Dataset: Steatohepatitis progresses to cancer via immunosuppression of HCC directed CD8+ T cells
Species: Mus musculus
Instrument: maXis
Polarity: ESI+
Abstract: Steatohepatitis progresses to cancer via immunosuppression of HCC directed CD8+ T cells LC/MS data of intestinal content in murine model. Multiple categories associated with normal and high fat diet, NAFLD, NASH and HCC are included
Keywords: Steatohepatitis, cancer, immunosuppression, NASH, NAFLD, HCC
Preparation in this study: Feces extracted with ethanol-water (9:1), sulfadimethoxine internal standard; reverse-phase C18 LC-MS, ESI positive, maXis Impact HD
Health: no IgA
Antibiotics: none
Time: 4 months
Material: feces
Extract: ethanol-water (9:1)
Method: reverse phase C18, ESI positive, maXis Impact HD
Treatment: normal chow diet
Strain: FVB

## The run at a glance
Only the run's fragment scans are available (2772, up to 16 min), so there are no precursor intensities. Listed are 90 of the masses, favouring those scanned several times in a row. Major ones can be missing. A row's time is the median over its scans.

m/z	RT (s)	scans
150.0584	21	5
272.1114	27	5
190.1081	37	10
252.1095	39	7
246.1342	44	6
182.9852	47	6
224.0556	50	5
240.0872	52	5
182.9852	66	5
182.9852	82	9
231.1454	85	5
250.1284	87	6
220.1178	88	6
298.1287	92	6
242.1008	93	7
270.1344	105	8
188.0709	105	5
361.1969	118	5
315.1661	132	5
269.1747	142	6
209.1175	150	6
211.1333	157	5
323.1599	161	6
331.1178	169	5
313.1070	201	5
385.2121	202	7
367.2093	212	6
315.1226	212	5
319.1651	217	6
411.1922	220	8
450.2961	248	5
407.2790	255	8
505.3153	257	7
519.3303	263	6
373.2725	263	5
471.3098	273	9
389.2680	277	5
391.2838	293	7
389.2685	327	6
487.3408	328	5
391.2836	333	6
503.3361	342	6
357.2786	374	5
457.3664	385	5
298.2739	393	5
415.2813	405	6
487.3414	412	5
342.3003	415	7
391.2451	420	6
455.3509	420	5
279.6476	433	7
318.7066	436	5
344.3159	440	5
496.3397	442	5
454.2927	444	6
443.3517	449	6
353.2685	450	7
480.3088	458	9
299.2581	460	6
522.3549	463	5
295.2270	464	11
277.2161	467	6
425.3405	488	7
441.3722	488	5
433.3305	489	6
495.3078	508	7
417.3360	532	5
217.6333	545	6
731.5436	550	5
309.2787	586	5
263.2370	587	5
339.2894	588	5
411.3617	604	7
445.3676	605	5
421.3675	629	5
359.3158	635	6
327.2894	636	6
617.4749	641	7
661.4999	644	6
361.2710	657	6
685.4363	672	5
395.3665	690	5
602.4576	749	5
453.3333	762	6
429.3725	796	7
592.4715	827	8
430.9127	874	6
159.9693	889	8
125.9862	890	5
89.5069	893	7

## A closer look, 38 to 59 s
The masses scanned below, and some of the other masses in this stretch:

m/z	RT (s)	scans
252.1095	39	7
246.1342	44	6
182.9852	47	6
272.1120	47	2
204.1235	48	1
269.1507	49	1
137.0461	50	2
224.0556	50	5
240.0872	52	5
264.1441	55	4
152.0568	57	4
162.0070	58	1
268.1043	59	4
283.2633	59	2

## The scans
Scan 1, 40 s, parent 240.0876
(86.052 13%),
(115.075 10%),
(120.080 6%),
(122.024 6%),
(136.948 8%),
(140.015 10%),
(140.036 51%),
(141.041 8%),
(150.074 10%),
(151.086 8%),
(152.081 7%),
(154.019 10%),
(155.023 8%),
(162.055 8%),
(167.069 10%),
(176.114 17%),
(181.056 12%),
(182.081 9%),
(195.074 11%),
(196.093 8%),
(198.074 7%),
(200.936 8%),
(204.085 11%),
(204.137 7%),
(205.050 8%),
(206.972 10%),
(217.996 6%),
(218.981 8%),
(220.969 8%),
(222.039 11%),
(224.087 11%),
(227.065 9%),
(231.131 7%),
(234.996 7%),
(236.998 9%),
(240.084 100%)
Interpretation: Mass differences fit H2O + NH3 to 205.050. Small ions: 152.081 C7H10N3O+, 120.080 C8H10N+.

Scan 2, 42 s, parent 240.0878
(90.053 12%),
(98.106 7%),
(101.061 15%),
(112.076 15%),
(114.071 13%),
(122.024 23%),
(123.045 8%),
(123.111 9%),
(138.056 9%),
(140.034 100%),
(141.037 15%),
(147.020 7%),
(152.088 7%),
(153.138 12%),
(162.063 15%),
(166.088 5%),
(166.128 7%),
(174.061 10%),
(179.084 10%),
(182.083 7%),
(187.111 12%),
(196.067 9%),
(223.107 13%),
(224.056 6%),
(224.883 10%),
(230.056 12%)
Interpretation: Small ions: 140.034 C6H6NO3+, 112.076 C6H10NO+.

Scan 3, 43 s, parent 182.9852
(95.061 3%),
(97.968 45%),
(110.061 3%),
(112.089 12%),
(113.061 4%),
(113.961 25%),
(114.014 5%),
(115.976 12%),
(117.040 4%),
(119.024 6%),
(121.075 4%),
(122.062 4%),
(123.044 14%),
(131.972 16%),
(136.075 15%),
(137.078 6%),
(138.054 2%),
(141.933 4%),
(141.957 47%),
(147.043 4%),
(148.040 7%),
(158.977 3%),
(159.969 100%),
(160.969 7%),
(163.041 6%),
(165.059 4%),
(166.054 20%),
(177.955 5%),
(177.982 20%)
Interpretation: Reads as inorganic or metal-containing ion. Estimated probability 0.80.

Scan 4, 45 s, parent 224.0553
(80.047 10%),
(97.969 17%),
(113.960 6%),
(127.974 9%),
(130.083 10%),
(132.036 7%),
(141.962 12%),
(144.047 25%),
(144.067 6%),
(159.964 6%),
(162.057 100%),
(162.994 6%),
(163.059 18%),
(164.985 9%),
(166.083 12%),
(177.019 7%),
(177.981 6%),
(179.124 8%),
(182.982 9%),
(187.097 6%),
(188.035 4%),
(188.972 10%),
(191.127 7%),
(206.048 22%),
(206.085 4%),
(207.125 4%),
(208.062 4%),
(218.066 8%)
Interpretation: Tentative composition C10H10NO5+. A better scan would help confirm this.

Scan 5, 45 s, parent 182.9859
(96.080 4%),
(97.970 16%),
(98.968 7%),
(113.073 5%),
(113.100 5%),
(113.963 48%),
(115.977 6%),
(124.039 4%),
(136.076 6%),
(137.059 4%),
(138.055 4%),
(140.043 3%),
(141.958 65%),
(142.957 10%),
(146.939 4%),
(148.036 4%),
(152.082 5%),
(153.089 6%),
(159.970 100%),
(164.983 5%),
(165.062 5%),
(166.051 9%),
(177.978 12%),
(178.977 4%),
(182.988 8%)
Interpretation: Reads as inorganic or metal-containing ion. Estimated probability 0.80.

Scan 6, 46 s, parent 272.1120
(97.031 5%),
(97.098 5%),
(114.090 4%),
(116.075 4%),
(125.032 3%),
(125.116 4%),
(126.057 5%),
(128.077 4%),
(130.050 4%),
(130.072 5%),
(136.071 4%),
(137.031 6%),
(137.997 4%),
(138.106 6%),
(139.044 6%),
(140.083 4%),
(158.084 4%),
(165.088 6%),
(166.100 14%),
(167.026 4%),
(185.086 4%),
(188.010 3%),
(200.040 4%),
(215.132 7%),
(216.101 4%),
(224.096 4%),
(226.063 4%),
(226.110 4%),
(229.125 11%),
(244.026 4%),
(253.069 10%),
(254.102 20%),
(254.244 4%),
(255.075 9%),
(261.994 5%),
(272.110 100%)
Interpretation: Mass differences fit H2O to 254.102. Small ions: 130.050 C5H8NO3+.

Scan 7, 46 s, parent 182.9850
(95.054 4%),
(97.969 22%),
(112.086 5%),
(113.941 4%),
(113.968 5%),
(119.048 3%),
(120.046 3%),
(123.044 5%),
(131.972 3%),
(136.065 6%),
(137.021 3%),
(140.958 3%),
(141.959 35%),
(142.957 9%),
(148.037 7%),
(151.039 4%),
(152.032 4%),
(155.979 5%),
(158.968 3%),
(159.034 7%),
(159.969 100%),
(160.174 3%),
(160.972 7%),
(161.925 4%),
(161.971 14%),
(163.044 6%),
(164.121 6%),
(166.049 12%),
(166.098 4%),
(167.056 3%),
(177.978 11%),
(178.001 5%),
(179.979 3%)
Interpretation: Reads as inorganic or metal-containing ion. Estimated probability 0.80.

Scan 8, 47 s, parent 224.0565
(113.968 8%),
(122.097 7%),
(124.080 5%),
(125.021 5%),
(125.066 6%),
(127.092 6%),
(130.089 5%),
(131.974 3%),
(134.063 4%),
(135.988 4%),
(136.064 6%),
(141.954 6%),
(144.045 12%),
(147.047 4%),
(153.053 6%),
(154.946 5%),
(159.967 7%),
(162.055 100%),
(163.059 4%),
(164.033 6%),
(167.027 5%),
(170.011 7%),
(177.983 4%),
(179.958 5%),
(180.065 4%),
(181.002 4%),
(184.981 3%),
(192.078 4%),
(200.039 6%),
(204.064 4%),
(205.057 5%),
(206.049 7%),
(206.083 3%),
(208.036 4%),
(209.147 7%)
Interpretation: Ion C10H10NO5+, likely [M+H]+ of C10H9NO5; structure open. A better scan would help confirm this. Estimated probability 0.85.
Possible structures for C10H9NO5 [M+H]+ (probability): 2,3-dihydro-3,5-dihydroxy-2-oxo-3-indoleacetic acid, O=C(O)CC1(O)C(=O)Nc2ccc(O)cc21 0.29 | 3-(2-carboxyethanimidoyl)-2-hydroxybenzoic acid, N=C(CC(=O)O)c1cccc(C(=O)O)c1O 0.03 | not listed 0.68
Peak assignments: m/z 162.055 C9H8NO2+ (CH2O3 lost) | m/z 164.033 C8H6NO3+ (C2H4O2 lost) | m/z 180.065 C9H10NO3+ (CO2 lost)

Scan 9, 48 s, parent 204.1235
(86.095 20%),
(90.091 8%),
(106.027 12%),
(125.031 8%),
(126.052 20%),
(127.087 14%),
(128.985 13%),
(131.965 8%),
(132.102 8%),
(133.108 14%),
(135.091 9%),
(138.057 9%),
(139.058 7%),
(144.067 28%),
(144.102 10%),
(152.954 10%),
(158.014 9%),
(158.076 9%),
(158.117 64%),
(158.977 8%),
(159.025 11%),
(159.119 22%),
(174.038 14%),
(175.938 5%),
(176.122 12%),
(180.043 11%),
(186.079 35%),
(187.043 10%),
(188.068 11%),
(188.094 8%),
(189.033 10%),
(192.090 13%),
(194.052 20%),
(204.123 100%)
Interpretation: Tentative composition C9H18NO4+.

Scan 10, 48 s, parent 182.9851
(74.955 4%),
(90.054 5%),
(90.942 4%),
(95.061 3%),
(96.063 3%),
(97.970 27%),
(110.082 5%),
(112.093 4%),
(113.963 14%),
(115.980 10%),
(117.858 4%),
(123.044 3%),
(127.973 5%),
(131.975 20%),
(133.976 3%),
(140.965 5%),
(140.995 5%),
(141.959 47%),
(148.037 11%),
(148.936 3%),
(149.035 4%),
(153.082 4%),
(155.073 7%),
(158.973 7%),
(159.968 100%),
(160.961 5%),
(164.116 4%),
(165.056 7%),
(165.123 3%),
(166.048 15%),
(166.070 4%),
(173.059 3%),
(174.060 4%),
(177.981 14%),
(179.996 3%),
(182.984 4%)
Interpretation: Reads as inorganic or metal-containing ion. Estimated probability 0.80.

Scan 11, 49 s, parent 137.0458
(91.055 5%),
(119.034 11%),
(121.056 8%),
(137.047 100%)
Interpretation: Ion C5H5N4O+, likely [M+H]+ of C5H4N4O; structure open.

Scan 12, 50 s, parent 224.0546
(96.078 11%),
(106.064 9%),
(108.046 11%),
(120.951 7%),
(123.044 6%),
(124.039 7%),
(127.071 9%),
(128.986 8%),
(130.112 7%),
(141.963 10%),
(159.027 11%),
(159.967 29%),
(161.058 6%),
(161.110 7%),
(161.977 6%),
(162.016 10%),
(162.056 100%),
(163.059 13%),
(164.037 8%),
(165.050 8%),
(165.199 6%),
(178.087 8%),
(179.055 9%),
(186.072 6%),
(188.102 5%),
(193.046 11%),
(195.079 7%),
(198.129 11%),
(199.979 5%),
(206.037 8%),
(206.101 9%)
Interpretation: Tentative composition C10H10NO5+. A better scan would help confirm this.

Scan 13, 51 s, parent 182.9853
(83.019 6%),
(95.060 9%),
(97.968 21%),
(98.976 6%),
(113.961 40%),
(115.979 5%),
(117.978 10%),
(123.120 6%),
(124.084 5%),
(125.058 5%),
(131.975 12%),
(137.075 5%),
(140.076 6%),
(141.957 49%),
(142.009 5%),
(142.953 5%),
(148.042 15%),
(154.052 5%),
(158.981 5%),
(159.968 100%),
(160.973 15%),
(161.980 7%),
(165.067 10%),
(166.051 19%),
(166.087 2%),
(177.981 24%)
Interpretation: Reads as inorganic or metal-containing ion. Estimated probability 0.80.

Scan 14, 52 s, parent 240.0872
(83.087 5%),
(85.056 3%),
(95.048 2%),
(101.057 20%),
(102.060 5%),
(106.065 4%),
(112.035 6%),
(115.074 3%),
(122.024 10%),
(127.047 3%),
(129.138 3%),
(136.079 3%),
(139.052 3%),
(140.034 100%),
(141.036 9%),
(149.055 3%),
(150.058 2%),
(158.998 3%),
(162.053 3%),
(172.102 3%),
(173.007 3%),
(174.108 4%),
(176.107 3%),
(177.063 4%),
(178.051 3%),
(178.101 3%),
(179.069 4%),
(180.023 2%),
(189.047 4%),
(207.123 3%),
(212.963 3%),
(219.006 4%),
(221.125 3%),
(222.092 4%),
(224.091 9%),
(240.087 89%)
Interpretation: Ion C11H14NO5+, likely [M+H]+ of C11H13NO5; structure open. Estimated probability 0.81.
Peak assignments: m/z 122.024 C6H4NO2+ | m/z 140.034 C6H6NO3+ | m/z 240.087 C11H14NO5+ (precursor)

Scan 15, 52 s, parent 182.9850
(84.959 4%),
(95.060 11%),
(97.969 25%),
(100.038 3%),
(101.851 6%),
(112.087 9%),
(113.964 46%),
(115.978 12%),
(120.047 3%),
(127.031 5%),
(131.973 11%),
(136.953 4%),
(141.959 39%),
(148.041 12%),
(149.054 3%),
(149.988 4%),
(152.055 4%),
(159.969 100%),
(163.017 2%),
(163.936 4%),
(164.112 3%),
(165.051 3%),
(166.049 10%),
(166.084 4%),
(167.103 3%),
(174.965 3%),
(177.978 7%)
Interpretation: Reads as inorganic or metal-containing ion. Estimated probability 0.80.

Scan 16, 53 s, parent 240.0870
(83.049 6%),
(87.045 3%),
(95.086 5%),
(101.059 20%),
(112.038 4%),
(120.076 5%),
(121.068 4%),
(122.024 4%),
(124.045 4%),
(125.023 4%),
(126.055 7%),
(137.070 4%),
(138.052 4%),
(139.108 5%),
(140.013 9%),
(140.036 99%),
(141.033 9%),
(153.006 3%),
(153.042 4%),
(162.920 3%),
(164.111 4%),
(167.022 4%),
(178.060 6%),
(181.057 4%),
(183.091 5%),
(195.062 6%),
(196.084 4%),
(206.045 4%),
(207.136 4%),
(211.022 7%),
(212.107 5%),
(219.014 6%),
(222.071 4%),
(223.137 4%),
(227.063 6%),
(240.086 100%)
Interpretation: Tentative composition C11H14NO5+.

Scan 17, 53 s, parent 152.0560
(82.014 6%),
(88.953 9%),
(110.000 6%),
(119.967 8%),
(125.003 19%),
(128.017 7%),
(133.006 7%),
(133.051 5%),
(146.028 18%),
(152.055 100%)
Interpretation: Tentative composition C5H6N5O+. A better scan would help confirm this.

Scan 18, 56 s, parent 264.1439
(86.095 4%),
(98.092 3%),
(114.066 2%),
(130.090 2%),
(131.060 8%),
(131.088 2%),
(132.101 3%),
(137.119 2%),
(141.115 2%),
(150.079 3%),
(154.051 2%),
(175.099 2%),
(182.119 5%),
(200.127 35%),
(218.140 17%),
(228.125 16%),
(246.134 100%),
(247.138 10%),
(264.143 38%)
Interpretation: The ion is C11H22NO6+. A better scan would help confirm this. Estimated probability 0.92.
Peak assignments: m/z 200.127 C10H18NO3+ (CH2O2 + H2O lost) | m/z 246.134 C11H20NO5+ (H2O lost) | m/z 264.143 C11H22NO6+ (precursor)

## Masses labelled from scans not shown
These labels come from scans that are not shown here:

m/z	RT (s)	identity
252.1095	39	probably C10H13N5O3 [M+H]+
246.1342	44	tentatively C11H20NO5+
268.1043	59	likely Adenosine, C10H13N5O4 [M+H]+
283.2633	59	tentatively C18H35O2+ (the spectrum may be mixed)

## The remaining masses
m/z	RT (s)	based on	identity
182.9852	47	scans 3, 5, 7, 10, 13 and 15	probably an inorganic or metal-containing ion
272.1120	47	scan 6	unlabelled
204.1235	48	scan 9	tentatively C9H18NO4+
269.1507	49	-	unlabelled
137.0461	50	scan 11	probably C5H4N4O [M+H]+
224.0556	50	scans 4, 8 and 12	probably C10H9NO5 [M+H]+
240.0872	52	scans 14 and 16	probably C11H13NO5 [M+H]+
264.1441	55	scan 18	probably C11H22NO6+
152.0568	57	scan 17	tentatively C5H6N5O+
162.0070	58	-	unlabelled